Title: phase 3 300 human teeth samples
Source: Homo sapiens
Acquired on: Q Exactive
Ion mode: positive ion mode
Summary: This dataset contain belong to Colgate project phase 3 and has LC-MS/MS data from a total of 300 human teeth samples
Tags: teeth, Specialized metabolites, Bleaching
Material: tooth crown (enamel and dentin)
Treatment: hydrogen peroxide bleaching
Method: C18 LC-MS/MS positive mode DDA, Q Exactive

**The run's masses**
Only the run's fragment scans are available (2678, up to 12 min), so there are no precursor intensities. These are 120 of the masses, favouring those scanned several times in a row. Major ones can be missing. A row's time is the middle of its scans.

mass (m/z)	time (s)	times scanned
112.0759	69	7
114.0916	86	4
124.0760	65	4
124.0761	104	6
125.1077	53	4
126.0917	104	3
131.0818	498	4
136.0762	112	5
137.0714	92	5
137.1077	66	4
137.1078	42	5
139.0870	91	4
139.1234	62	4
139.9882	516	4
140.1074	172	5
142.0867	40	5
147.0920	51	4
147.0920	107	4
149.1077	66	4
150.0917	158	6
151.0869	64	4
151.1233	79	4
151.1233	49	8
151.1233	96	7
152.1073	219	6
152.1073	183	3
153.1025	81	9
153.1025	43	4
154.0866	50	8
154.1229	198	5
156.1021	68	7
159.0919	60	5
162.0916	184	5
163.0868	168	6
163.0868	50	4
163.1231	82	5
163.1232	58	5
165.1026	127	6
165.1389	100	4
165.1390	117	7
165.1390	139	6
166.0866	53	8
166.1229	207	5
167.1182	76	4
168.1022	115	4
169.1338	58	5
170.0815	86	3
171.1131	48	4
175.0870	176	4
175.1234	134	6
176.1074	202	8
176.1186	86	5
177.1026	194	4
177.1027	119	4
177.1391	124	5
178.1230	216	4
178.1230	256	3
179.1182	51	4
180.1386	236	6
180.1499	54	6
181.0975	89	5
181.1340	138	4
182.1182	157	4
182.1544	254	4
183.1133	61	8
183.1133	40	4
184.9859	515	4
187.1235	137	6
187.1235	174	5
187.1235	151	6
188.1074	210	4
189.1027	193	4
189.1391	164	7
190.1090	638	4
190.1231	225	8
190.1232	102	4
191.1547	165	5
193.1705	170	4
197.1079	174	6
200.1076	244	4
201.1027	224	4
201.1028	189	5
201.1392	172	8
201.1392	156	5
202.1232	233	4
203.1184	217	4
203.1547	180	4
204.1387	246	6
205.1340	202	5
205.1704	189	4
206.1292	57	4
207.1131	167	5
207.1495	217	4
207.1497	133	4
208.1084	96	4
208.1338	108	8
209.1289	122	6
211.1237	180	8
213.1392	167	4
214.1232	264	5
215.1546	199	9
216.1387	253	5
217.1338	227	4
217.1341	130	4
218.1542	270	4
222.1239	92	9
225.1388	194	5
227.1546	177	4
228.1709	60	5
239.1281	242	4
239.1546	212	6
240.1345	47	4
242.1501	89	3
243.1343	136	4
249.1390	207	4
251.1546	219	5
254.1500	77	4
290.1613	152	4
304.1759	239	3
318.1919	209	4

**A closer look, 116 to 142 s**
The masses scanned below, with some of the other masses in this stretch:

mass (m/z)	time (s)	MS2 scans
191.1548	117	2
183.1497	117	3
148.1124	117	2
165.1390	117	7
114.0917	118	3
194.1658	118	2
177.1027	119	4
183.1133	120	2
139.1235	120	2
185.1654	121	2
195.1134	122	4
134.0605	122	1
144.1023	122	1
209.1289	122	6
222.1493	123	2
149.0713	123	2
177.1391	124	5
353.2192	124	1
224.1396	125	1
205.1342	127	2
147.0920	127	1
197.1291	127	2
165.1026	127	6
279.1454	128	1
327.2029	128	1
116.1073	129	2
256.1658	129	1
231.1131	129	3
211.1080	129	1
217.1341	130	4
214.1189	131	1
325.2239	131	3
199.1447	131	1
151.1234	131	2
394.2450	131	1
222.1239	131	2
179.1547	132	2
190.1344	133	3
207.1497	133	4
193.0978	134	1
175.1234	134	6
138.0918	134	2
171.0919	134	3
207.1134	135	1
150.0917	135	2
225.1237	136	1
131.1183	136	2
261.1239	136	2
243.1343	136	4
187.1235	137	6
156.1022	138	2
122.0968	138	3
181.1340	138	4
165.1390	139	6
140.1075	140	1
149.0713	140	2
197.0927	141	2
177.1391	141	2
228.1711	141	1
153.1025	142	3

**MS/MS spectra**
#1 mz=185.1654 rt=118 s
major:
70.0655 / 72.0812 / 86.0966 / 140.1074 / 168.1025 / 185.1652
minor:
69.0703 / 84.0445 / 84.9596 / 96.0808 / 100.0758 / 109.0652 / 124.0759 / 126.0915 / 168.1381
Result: Composition C10H21N2O+; not identified further. (p = 0.97).
Annotated peaks:
  185.1652: precursor
  168.1381: C10H18NO+ (NH3 lost)
  140.1074: C8H14NO+ (C2H7N lost)
  126.0915: C7H12NO+ (C3H9N lost)
  100.0758: C5H10NO+ (C5H11N lost)
  96.0808: C6H10N+ (C4H11NO lost)
  86.0966: C5H12N+ (C5H9NO lost)
  84.0445: C4H6NO+ (C6H15N lost)
  72.0812: C4H10N+ (C6H11NO lost)
  70.0655: C4H8N+ (C6H13NO lost)
  69.0703: C5H9+ (C5H12N2O lost)

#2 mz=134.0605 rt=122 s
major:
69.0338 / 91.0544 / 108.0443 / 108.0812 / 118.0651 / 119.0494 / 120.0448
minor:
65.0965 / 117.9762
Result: Composition C8H8NO+; not identified further. (p = 0.96).
Annotated peaks:
  120.0448: C7H6NO+ (CH2 lost)
  108.0443: C6H6NO+ (C2H2 lost)
  91.0544: C7H7+ (HNCO lost)
  69.0338: C4H5O+ (C4H3N lost)

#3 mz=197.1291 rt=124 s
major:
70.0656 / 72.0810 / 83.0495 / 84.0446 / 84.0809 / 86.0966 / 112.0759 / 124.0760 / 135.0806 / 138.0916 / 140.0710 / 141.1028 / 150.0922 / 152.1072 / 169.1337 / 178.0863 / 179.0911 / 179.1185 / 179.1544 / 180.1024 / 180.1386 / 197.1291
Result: Best ion formula, uncertain: C10H17N2O2+. (p = 0.80).
Annotated peaks:
  197.1291: precursor
  180.1024: C10H14NO2+ (NH3 lost)
  179.1185: C10H15N2O+ (H2O lost)
  169.1337: C9H17N2O+ (CO lost)
  152.1072: C9H14NO+ (CH3NO lost)
  150.0922: C9H12NO+ (CH5NO lost)
  141.1028: C7H13N2O+ (C3H4O lost)
  140.0710: C7H10NO2+ (C3H7N lost)
  138.0916: C8H12NO+ (C2H5NO lost)
  135.0806: C9H11O+ (CH6N2O lost)
  124.0760: C7H10NO+ (C3H7NO lost)
  112.0759: C6H10NO+ (C4H7NO lost)
  86.0966: C5H12N+ (C5H5NO2 lost)
  84.0809: C5H10N+ (C5H7NO2 lost)
  84.0446: C4H6NO+ (C6H11NO lost)
  83.0495: C5H7O+ (C5H10N2O lost)
  72.0810: C4H10N+ (C6H7NO2 lost)
  70.0656: C4H8N+ (C6H9NO2 lost)

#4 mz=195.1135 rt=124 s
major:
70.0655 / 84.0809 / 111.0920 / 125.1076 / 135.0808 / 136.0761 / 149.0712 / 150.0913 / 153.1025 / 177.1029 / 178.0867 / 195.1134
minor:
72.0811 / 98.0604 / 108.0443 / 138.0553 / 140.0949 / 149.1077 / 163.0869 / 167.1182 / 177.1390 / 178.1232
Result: Ion C10H15N2O2+, likely [M+H]+ of C10H14N2O2; structure open. (p = 0.88).
Annotated peaks:
  195.1134: precursor
  178.0867: C10H12NO2+ (NH3 lost)
  177.1029: C10H13N2O+ (H2O lost)
  167.1182: C9H15N2O+ (CO lost)
  163.0869: C9H11N2O+ (CH4O lost)
  153.1025: C8H13N2O+ (C2H2O lost)
  150.0913: C9H12NO+ (CH3NO lost)
  149.1077: C9H13N2+ (CH2O2 lost)
  149.0712: C8H9N2O+ (C2H6O lost)
  138.0553: C7H8NO2+ (C3H7N lost)
  136.0761: C8H10NO+ (C2H5NO lost)
  135.0808: C9H11O+ (CH4N2O lost)
  125.1076: C7H13N2+ (C3H2O2 lost)
  111.0920: C6H11N2+ (C4H4O2 lost)
  108.0443: C6H6NO+ (C4H9NO lost)
  98.0604: C5H8NO+ (C5H7NO lost)
  84.0809: C5H10N+ (C5H5NO2 lost)
  72.0811: C4H10N+ (C6H5NO2 lost)
  70.0655: C4H8N+ (C6H7NO2 lost)
Candidates for C10H14N2O2 [M+H]+, with the chance of each:
  9% O=C1C2CCCN2C(=O)C2CCCN12
  8% Laccarin, CC(O)=C1C(O)=NC2C1=NCCC2C
  83% other

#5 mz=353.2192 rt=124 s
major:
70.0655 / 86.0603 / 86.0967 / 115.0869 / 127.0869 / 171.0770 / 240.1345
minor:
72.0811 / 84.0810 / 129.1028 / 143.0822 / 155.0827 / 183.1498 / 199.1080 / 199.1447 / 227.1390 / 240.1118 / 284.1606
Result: Ion C17H29N4O4+, likely [M+H]+ of C17H28N4O4; structure open. (p = 0.86).
Annotated peaks:
  284.1606: C13H22N3O4+ (C4H7N lost)
  240.1345: C11H18N3O3+ (C6H11NO lost)
  227.1390: C11H19N2O3+ (C6H10N2O lost)
  199.1447: C10H19N2O2+ (C7H10N2O2 lost)
  199.1080: C9H15N2O3+ (C8H14N2O lost)
  183.1498: C10H19N2O+ (C7H10N2O3 lost)
  171.0770: C7H11N2O3+ (C10H18N2O lost)
  155.0827: C7H11N2O2+ (C10H18N2O2 lost)
  143.0822: C6H11N2O2+
  129.1028: C6H13N2O+
  127.0869: C6H11N2O+
  115.0869: C5H11N2O+
  86.0967: C5H12N+
  86.0603: C4H8NO+
  84.0810: C5H10N+
  72.0811: C4H10N+
  70.0655: C4H8N+

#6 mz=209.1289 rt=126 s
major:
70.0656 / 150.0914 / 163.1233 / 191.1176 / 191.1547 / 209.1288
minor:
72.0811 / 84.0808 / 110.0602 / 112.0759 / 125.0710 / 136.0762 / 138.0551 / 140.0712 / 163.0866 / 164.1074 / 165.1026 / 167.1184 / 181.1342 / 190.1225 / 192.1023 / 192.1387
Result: Composition C11H17N2O2+; not identified further. (p = 0.97).
Annotated peaks:
  209.1288: precursor
  192.1023: C11H14NO2+ (NH3 lost)
  191.1176: C11H15N2O+ (H2O lost)
  181.1342: C10H17N2O+ (CO lost)
  167.1184: C9H15N2O+ (C2H2O lost)
  165.1026: C9H13N2O+ (C2H4O lost)
  164.1074: C10H14NO+ (CH3NO lost)
  163.1233: C10H15N2+ (CH2O2 lost)
  163.0866: C9H11N2O+ (C2H6O lost)
  150.0914: C9H12NO+ (C2H5NO lost)
  140.0712: C7H10NO2+ (C4H7N lost)
  138.0551: C7H8NO2+ (C4H9N lost)
  136.0762: C8H10NO+ (C3H7NO lost)
  125.0710: C6H9N2O+ (C5H8O lost)
  112.0759: C6H10NO+ (C5H7NO lost)
  110.0602: C6H8NO+ (C5H9NO lost)
  84.0808: C5H10N+ (C6H7NO2 lost)
  72.0811: C4H10N+ (C7H7NO2 lost)
  70.0656: C4H8N+ (C7H9NO2 lost)

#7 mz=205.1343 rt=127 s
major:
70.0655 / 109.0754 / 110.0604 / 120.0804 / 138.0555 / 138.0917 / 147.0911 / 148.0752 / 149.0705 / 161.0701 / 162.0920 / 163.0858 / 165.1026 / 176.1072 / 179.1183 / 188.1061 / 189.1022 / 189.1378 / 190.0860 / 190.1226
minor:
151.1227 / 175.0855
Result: Best ion formula, uncertain: C12H17N2O+. A better scan would help confirm this. (p = 0.70).
Annotated peaks:
  189.1022: C11H13N2O+ (CH4 lost)
  179.1183: C10H15N2O+ (C2H2 lost)
  176.1072: C11H14NO+ (CH3N lost)
  165.1026: C9H13N2O+ (C3H4 lost)
  162.0920: C10H12NO+ (C2H5N lost)
  151.1227: C9H15N2+ (C3H2O lost)
  149.0705: C8H9N2O+ (C4H8 lost)
  148.0752: C9H10NO+ (C3H7N lost)
  147.0911: C9H11N2+ (C3H6O lost)
  138.0917: C8H12NO+ (C4H5N lost)
  120.0804: C8H10N+ (C4H7NO lost)
  110.0604: C6H8NO+ (C6H9N lost)
  109.0754: C6H9N2+ (C6H8O lost)
  70.0655: C4H8N+ (C8H9NO lost)

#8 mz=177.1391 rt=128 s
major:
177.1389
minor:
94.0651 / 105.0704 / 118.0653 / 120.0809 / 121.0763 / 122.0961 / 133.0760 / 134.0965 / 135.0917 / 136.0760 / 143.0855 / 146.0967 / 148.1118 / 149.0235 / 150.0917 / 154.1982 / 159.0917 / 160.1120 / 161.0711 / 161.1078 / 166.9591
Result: Ion C11H17N2+, likely [M+H]+ of C11H16N2; structure open. (p = 0.91).
Annotated peaks:
  177.1389: precursor
  161.1078: C10H13N2+ (CH4 lost)
  160.1120: C11H14N+ (NH3 lost)
  148.1118: C10H14N+ (CH3N lost)
  146.0967: C10H12N+ (CH5N lost)
  135.0917: C8H11N2+ (C3H6 lost)
  134.0965: C9H12N+ (C2H5N lost)
  133.0760: C8H9N2+ (C3H8 lost)
  122.0961: C8H12N+ (C3H5N lost)
  121.0763: C7H9N2+ (C4H8 lost)
  120.0809: C8H10N+ (C3H7N lost)
  118.0653: C8H8N+ (C3H9N lost)
  105.0704: C8H9+ (C3H8N2 lost)
  94.0651: C6H8N+ (C5H9N lost)

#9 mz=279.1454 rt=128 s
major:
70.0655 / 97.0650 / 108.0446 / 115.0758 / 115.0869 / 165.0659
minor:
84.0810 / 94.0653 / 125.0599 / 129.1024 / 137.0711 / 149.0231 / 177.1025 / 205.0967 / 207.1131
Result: Ion C13H19N4O3+, likely [M+H]+ of C13H18N4O3; structure open. (p = 0.81).
Annotated peaks:
  207.1131: C11H15N2O2+ (C2H4N2O lost)
  205.0967: C11H13N2O2+ (C2H6N2O lost)
  177.1025: C10H13N2O+ (C3H6N2O2 lost)
  165.0659: C8H9N2O2+ (C5H10N2O lost)
  149.0231: C8H5O3+ (C5H14N4 lost)
  137.0711: C7H9N2O+ (C6H10N2O2 lost)
  129.1024: C6H13N2O+ (C7H6N2O2 lost)
  125.0599: C7H9O2+ (C6H10N4O lost)
  115.0869: C5H11N2O+ (C8H8N2O2 lost)
  115.0758: C6H11O2+ (C7H8N4O lost)
  108.0446: C6H6NO+ (C7H13N3O2 lost)
  97.0650: C6H9O+ (C7H10N4O2 lost)
  94.0653: C6H8N+ (C7H11N3O3 lost)
  84.0810: C5H10N+ (C8H9N3O3 lost)
  70.0655: C4H8N+
Candidates for C13H18N4O3 [M+H]+, with the chance of each:
  17% Cn1cccc1C(=O)NCC(=O)N1CCCC1C(N)=O (in silico)
  83% other

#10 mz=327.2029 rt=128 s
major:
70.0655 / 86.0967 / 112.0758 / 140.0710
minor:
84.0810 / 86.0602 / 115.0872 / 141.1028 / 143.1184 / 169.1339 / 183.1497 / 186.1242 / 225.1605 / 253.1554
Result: Ion C15H27N4O4+, likely [M+H]+ of C15H26N4O4; structure open. (p = 0.99).
Annotated peaks:
  253.1554: C13H21N2O3+ (C2H6N2O lost)
  225.1605: C12H21N2O2+ (C3H6N2O2 lost)
  186.1242: C8H16N3O2+ (C7H11NO2 lost)
  183.1497: C10H19N2O+ (C5H8N2O3 lost)
  169.1339: C9H17N2O+ (C6H10N2O3 lost)
  143.1184: C7H15N2O+ (C8H12N2O3 lost)
  141.1028: C7H13N2O+ (C8H14N2O3 lost)
  140.0710: C7H10NO2+ (C8H17N3O2 lost)
  115.0872: C5H11N2O+
  112.0758: C6H10NO+
  86.0967: C5H12N+
  86.0602: C4H8NO+
  84.0810: C5H10N+
  70.0655: C4H8N+

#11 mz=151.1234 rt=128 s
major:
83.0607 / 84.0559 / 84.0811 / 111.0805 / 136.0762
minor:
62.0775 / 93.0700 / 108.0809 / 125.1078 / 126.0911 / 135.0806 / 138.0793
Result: Composition C9H15N2+; not identified further. A better scan would help confirm this. Some main peaks are unassigned, so the spectrum may be mixed.

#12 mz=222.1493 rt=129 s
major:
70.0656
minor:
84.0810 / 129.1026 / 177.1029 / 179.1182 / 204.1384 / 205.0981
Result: Composition C13H20NO2+; not identified further. (p = 0.99).
Annotated peaks:
  204.1384: C13H18NO+ (H2O lost)
  84.0810: C5H10N+ (C8H10O2 lost)
  70.0656: C4H8N+ (C9H12O2 lost)

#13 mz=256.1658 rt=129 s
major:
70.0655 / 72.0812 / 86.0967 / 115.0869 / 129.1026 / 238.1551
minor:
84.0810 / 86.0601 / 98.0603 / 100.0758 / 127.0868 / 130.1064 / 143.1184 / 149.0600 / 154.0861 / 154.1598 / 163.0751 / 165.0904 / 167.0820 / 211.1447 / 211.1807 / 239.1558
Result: Ion C12H22N3O3+, likely [M+H]+ of C12H21N3O3; structure open. (p = 0.85).
Annotated peaks:
  238.1551: C12H20N3O2+ (H2O lost)
  211.1447: C11H19N2O2+ (CH3NO lost)
  167.0820: C8H11N2O2+ (C4H11NO lost)
  163.0751: C10H11O2+
  154.1598: C10H20N+ (C2H2N2O3 lost)
  154.0861: C8H12NO2+ (C4H10N2O lost)
  149.0600: C9H9O2+
  143.1184: C7H15N2O+ (C5H7NO2 lost)
  129.1026: C6H13N2O+ (C6H9NO2 lost)
  127.0868: C6H11N2O+ (C6H11NO2 lost)
  115.0869: C5H11N2O+ (C7H11NO2 lost)
  100.0758: C5H10NO+ (C7H12N2O2 lost)
  98.0603: C5H8NO+ (C7H14N2O2 lost)
  86.0967: C5H12N+ (C7H10N2O3 lost)
  86.0601: C4H8NO+ (C8H14N2O2 lost)
  84.0810: C5H10N+ (C7H12N2O3 lost)
  72.0812: C4H10N+ (C8H12N2O3 lost)
  70.0655: C4H8N+ (C8H14N2O3 lost)

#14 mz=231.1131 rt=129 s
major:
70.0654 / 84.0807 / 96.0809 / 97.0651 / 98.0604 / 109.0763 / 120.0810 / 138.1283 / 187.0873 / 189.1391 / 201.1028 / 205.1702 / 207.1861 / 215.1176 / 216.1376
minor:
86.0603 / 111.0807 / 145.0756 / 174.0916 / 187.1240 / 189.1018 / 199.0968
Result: Best ion formula, uncertain: C13H15N2O2+. (p = 0.65).
Annotated peaks:
  201.1028: C12H13N2O+ (CH2O lost)
  189.1018: C11H13N2O+ (C2H2O lost)
  187.1240: C12H15N2+ (CO2 lost)
  187.0873: C11H11N2O+ (C2H4O lost)
  174.0916: C11H12NO+ (C2H3NO lost)
  145.0756: C9H9N2+ (C4H6O2 lost)
  120.0810: C8H10N+ (C5H5NO2 lost)
  109.0763: C6H9N2+ (C7H6O2 lost)
  98.0604: C5H8NO+ (C8H7NO lost)
  97.0651: C6H9O+ (C7H6N2O lost)
  96.0809: C6H10N+ (C7H5NO2 lost)
  86.0603: C4H8NO+ (C9H7NO lost)
  84.0807: C5H10N+ (C8H5NO2 lost)
  70.0654: C4H8N+ (C9H7NO2 lost)

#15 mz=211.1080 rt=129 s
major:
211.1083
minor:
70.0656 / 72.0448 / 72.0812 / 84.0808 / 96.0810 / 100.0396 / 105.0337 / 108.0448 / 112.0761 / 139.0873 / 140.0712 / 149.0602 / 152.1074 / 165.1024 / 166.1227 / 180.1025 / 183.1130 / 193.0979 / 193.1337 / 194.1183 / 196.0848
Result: Composition C10H15N2O3+; not identified further. (p = 0.99).
Annotated peaks:
  211.1083: precursor
  196.0848: C9H12N2O3+•
  193.0979: C10H13N2O2+ (H2O lost)
  183.1130: C9H15N2O2+ (CO lost)
  165.1024: C9H13N2O+ (CH2O2 lost)
  152.1074: C9H14NO+ (CHNO2 lost)
  149.0602: C9H9O2+ (CH6N2O lost)
  140.0712: C7H10NO2+ (C3H5NO lost)
  139.0873: C7H11N2O+ (C3H4O2 lost)
  112.0761: C6H10NO+ (C4H5NO2 lost)
  108.0448: C6H6NO+ (C4H9NO2 lost)
  105.0337: C7H5O+ (C3H10N2O2 lost)
  100.0396: C4H6NO2+ (C6H9NO lost)
  96.0810: C6H10N+ (C4H5NO3 lost)
  84.0808: C5H10N+ (C5H5NO3 lost)
  72.0812: C4H10N+ (C6H5NO3 lost)
  72.0448: C3H6NO+ (C7H9NO2 lost)
  70.0656: C4H8N+ (C6H7NO3 lost)

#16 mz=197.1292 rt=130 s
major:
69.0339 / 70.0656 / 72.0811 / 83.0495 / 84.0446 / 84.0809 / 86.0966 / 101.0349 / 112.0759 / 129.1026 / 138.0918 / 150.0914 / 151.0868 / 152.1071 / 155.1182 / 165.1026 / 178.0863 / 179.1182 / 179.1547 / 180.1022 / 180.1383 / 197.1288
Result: Composition C10H17N2O2+; not identified further. (p = 1.00).
Annotated peaks:
  197.1288: precursor
  180.1022: C10H14NO2+ (NH3 lost)
  179.1182: C10H15N2O+ (H2O lost)
  165.1026: C9H13N2O+ (CH4O lost)
  155.1182: C8H15N2O+ (C2H2O lost)
  152.1071: C9H14NO+ (CH3NO lost)
  151.0868: C8H11N2O+ (C2H6O lost)
  150.0914: C9H12NO+ (CH5NO lost)
  138.0918: C8H12NO+ (C2H5NO lost)
  129.1026: C6H13N2O+ (C4H4O lost)
  112.0759: C6H10NO+ (C4H7NO lost)
  101.0349: C3H5N2O2+ (C7H12 lost)
  86.0966: C5H12N+ (C5H5NO2 lost)
  84.0809: C5H10N+ (C5H7NO2 lost)
  84.0446: C4H6NO+ (C6H11NO lost)
  83.0495: C5H7O+ (C5H10N2O lost)
  72.0811: C4H10N+ (C6H7NO2 lost)
  70.0656: C4H8N+ (C6H9NO2 lost)
  69.0339: C4H5O+ (C6H12N2O lost)

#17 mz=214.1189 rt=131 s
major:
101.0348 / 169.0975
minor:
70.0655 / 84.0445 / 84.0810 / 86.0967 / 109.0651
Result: Ion C9H16N3O3+, likely [M+H]+ of C9H15N3O3; structure open. (p = 0.91). Likely class: Carboxylic acids and derivatives.
Annotated peaks:
  169.0975: C8H13N2O2+ (CH3NO lost)
  109.0651: C7H9O+ (C2H7N3O2 lost)
  101.0348: C3H5N2O2+ (C6H11NO lost)
  86.0967: C5H12N+ (C4H4N2O3 lost)
  84.0810: C5H10N+ (C4H6N2O3 lost)
  84.0445: C4H6NO+ (C5H10N2O2 lost)
  70.0655: C4H8N+ (C5H8N2O3 lost)

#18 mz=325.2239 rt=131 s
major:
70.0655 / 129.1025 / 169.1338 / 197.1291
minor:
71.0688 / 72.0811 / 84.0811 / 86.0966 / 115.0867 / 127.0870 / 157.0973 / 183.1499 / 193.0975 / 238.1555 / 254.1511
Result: Ion C16H29N4O3+, likely [M+H]+ of C16H28N4O3; structure open. (p = 0.90).
Annotated peaks:
  254.1511: C12H20N3O3+ (C4H9N lost)
  238.1555: C12H20N3O2+ (C4H9NO lost)
  197.1291: C10H17N2O2+ (C6H12N2O lost)
  193.0975: C10H13N2O2+ (C6H16N2O lost)
  183.1499: C10H19N2O+ (C6H10N2O2 lost)
  169.1338: C9H17N2O+ (C7H12N2O2 lost)
  157.0973: C7H13N2O2+ (C9H16N2O lost)
  129.1025: C6H13N2O+ (C10H16N2O2 lost)
  127.0870: C6H11N2O+ (C10H18N2O2 lost)
  115.0867: C5H11N2O+
  86.0966: C5H12N+
  84.0811: C5H10N+
  72.0811: C4H10N+
  70.0655: C4H8N+

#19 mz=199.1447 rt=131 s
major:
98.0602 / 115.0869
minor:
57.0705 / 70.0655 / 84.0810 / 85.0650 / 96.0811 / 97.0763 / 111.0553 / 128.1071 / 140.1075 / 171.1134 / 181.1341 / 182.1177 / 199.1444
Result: Composition C10H19N2O2+; not identified further. (p = 0.98).
Annotated peaks:
  199.1444: precursor
  182.1177: C10H16NO2+ (NH3 lost)
  181.1341: C10H17N2O+ (H2O lost)
  171.1134: C8H15N2O2+ (C2H4 lost)
  140.1075: C8H14NO+ (C2H5NO lost)
  128.1071: C7H14NO+ (C3H5NO lost)
  115.0869: C5H11N2O+ (C5H8O lost)
  111.0553: C5H7N2O+ (C5H12O lost)
  98.0602: C5H8NO+ (C5H11NO lost)
  97.0763: C5H9N2+ (C5H10O2 lost)
  96.0811: C6H10N+ (C4H9NO2 lost)
  85.0650: C5H9O+ (C5H10N2O lost)
  84.0810: C5H10N+ (C5H9NO2 lost)
  70.0655: C4H8N+ (C6H11NO2 lost)
  57.0705: C4H9+ (C6H10N2O2 lost)

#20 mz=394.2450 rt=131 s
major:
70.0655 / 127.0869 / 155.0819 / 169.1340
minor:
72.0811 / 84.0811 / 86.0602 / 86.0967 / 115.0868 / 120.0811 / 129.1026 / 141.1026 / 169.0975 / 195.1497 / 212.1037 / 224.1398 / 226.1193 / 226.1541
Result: Formula candidates: C19H32N5O4+ 0.29. By mass alone: 169.1340 C9H17N2O+, 169.0975 C8H13N2O2+, 155.0819 C7H11N2O2+, 141.1026 C7H13N2O+, 129.1026 C6H13N2O+, 127.0869 C6H11N2O+, 115.0868 C5H11N2O+, 86.0967 C5H12N+, 86.0602 C4H8NO+, 84.0811 C5H10N+, 72.0811 C4H10N+, 70.0655 C4H8N+. Possible markers: 70.0655 (proline immonium).

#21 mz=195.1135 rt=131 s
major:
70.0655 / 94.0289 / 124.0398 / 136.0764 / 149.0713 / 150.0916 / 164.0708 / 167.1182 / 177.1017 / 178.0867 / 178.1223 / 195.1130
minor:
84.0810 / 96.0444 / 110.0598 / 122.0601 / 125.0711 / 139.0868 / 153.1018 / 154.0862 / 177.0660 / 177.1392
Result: Composition C10H15N2O2+; not identified further. (p = 0.92).
Annotated peaks:
  195.1130: precursor
  178.0867: C10H12NO2+ (NH3 lost)
  177.1017: C10H13N2O+ (H2O lost)
  167.1182: C9H15N2O+ (CO lost)
  164.0708: C9H10NO2+ (CH5N lost)
  154.0862: C8H12NO2+ (C2H3N lost)
  153.1018: C8H13N2O+ (C2H2O lost)
  150.0916: C9H12NO+ (CH3NO lost)
  149.0713: C8H9N2O+ (C2H6O lost)
  139.0868: C7H11N2O+ (C3H4O lost)
  136.0764: C8H10NO+ (C2H5NO lost)
  125.0711: C6H9N2O+ (C4H6O lost)
  124.0398: C6H6NO2+ (C4H9N lost)
  122.0601: C7H8NO+ (C3H7NO lost)
  110.0598: C6H8NO+ (C4H7NO lost)
  96.0444: C5H6NO+ (C5H9NO lost)
  94.0289: C5H4NO+ (C5H11NO lost)
  84.0810: C5H10N+ (C5H5NO2 lost)
  70.0655: C4H8N+ (C6H7NO2 lost)

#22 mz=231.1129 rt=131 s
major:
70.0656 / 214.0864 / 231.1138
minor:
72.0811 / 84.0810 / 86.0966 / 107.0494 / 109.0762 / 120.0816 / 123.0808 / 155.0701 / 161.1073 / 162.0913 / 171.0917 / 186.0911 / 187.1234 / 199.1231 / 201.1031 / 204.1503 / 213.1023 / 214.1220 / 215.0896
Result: Composition C13H15N2O2+; not identified further. (p = 1.00).
Annotated peaks:
  231.1138: precursor
  214.0864: C13H12NO2+ (NH3 lost)
  213.1023: C13H13N2O+ (H2O lost)
  201.1031: C12H13N2O+ (CH2O lost)
  187.1234: C12H15N2+ (CO2 lost)
  186.0911: C12H12NO+ (CH3NO lost)
  171.0917: C11H11N2+ (C2H4O2 lost)
  162.0913: C10H12NO+ (C3H3NO lost)
  161.1073: C10H13N2+ (C3H2O2 lost)
  123.0808: C8H11O+ (C5H4N2O lost)
  120.0816: C8H10N+ (C5H5NO2 lost)
  109.0762: C6H9N2+ (C7H6O2 lost)
  107.0494: C7H7O+ (C6H8N2O lost)
  84.0810: C5H10N+ (C8H5NO2 lost)
  72.0811: C4H10N+ (C9H5NO2 lost)
  70.0656: C4H8N+ (C9H7NO2 lost)

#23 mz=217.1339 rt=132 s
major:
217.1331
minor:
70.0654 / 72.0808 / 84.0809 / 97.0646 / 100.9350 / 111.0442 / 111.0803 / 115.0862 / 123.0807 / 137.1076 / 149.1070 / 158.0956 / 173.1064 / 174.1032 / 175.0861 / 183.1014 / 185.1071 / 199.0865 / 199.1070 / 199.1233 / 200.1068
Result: Ion C13H17N2O+, likely [M+H]+ of C13H16N2O; structure open. (p = 0.75).
Annotated peaks:
  217.1331: precursor
  200.1068: C13H14NO+ (NH3 lost)
  199.1233: C13H15N2+ (H2O lost)
  185.1071: C12H13N2+ (CH4O lost)
  175.0861: C10H11N2O+ (C3H6 lost)
  149.1070: C9H13N2+ (C4H4O lost)
  137.1076: C8H13N2+ (C5H4O lost)
  123.0807: C8H11O+ (C5H6N2 lost)
  115.0862: C5H11N2O+ (C8H6 lost)
  111.0803: C7H11O+ (C6H6N2 lost)
  97.0646: C6H9O+ (C7H8N2 lost)
  84.0809: C5H10N+ (C8H7NO lost)
  72.0808: C4H10N+ (C9H7NO lost)
  70.0654: C4H8N+ (C9H9NO lost)
Candidates for C13H16N2O [M+H]+, with the chance of each:
  7% 8a-phenyl-1,2,3,6,7,8-hexahydroimidazo[1,2-a]pyridin-5-one, O=C1CCCC2(c3ccccc3)NCCN12
  4% 1-[4-(1H-1,4-diazepin-2-yl)cyclohex-3-en-1-yl]ethanone, CC(=O)C1CC=C(C2=CN=CC=CN2)CC1
  89% other

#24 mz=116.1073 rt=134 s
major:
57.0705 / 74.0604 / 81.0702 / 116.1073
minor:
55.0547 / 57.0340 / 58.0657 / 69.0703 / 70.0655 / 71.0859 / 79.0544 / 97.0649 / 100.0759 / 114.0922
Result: Composition C6H14NO+; not identified further. (p = 1.00).
Annotated peaks:
  116.1073: precursor
  100.0759: C5H10NO+ (CH4 lost)
  81.0702: C6H9+ (H2O + NH3 lost)
  74.0604: C3H8NO+ (C3H6 lost)
  71.0859: C5H11+ (CH3NO lost)
  70.0655: C4H8N+ (C2H6O lost)
  69.0703: C5H9+ (CH5NO lost)
  58.0657: C3H8N+ (C3H6O lost)
  57.0705: C4H9+ (C2H5NO lost)
  57.0340: C3H5O+ (C3H9N lost)
  55.0547: C4H7+ (C2H7NO lost)

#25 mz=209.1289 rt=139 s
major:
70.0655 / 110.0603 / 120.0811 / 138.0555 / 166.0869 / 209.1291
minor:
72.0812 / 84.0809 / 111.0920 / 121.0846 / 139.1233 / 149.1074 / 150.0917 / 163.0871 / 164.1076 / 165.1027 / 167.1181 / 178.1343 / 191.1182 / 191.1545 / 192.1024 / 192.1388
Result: Composition C11H17N2O2+; not identified further. (p = 1.00).
Annotated peaks:
  209.1291: precursor
  192.1024: C11H14NO2+ (NH3 lost)
  191.1182: C11H15N2O+ (H2O lost)
  167.1181: C9H15N2O+ (C2H2O lost)
  166.0869: C9H12NO2+ (C2H5N lost)
  165.1027: C9H13N2O+ (C2H4O lost)
  164.1076: C10H14NO+ (CH3NO lost)
  163.0871: C9H11N2O+ (C2H6O lost)
  150.0917: C9H12NO+ (C2H5NO lost)
  149.1074: C9H13N2+ (C2H4O2 lost)
  139.1233: C8H15N2+ (C3H2O2 lost)
  138.0555: C7H8NO2+ (C4H9N lost)
  120.0811: C8H10N+ (C3H7NO2 lost)
  111.0920: C6H11N2+ (C5H6O2 lost)
  110.0603: C6H8NO+ (C5H9NO lost)
  84.0809: C5H10N+ (C6H7NO2 lost)
  72.0812: C4H10N+ (C7H7NO2 lost)
  70.0655: C4H8N+ (C7H9NO2 lost)

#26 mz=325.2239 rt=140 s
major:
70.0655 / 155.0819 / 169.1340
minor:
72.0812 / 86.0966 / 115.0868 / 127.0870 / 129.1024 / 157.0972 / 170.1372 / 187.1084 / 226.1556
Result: Ion C16H29N4O3+, likely [M+H]+ of C16H28N4O3; structure open. (p = 0.86).
Annotated peaks:
  226.1556: C11H20N3O2+ (C5H9NO lost)
  187.1084: C8H15N2O3+ (C8H14N2 lost)
  169.1340: C9H17N2O+ (C7H12N2O2 lost)
  157.0972: C7H13N2O2+ (C9H16N2O lost)
  155.0819: C7H11N2O2+ (C9H18N2O lost)
  129.1024: C6H13N2O+ (C10H16N2O2 lost)
  127.0870: C6H11N2O+ (C10H18N2O2 lost)
  115.0868: C5H11N2O+
  86.0966: C5H12N+
  72.0812: C4H10N+
  70.0655: C4H8N+

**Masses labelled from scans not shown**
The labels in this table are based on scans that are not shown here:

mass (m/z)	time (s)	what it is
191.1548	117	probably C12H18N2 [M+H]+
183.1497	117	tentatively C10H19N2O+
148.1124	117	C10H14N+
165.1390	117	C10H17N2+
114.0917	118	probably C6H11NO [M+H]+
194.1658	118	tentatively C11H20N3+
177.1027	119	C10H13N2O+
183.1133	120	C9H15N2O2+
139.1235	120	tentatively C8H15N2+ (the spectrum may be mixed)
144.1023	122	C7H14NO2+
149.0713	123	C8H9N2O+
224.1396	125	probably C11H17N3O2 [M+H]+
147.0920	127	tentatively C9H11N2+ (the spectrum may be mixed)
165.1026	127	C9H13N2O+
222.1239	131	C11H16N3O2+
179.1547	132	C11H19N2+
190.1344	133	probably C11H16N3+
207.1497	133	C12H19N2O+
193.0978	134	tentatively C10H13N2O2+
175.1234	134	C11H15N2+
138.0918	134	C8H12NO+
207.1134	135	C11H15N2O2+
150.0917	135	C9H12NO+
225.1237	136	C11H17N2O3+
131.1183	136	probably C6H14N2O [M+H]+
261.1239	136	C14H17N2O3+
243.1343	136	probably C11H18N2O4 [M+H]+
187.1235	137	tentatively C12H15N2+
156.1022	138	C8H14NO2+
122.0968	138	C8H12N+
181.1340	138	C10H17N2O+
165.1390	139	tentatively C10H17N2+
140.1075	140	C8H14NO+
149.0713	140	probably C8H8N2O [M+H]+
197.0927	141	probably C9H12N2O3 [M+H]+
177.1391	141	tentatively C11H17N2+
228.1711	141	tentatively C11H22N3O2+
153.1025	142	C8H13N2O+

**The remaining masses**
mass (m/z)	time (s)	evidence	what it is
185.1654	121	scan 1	C10H21N2O+
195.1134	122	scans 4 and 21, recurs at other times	probably C10H14N2O2 [M+H]+ (perhaps background, or a peak's tail)
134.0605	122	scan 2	C8H8NO+
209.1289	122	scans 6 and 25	C11H17N2O2+
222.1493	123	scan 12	C13H20NO2+
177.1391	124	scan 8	probably C11H16N2 [M+H]+
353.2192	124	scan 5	probably C17H28N4O4 [M+H]+
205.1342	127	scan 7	tentatively C12H17N2O+
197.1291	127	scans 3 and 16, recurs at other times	tentatively C10H17N2O2+ (perhaps background, or a peak's tail)
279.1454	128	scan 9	probably C13H18N4O3 [M+H]+
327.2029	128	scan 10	probably C15H26N4O4 [M+H]+
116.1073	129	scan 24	C6H14NO+
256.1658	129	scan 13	probably C12H21N3O3 [M+H]+
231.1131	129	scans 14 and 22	tentatively C13H15N2O2+
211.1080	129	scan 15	C10H15N2O3+
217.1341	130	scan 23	probably C13H16N2O [M+H]+
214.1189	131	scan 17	probably C9H15N3O3 [M+H]+
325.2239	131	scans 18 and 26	probably C16H28N4O3 [M+H]+
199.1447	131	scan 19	C10H19N2O2+
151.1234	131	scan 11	probably C9H15N2+ (the spectrum may be mixed)
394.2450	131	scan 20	unknown
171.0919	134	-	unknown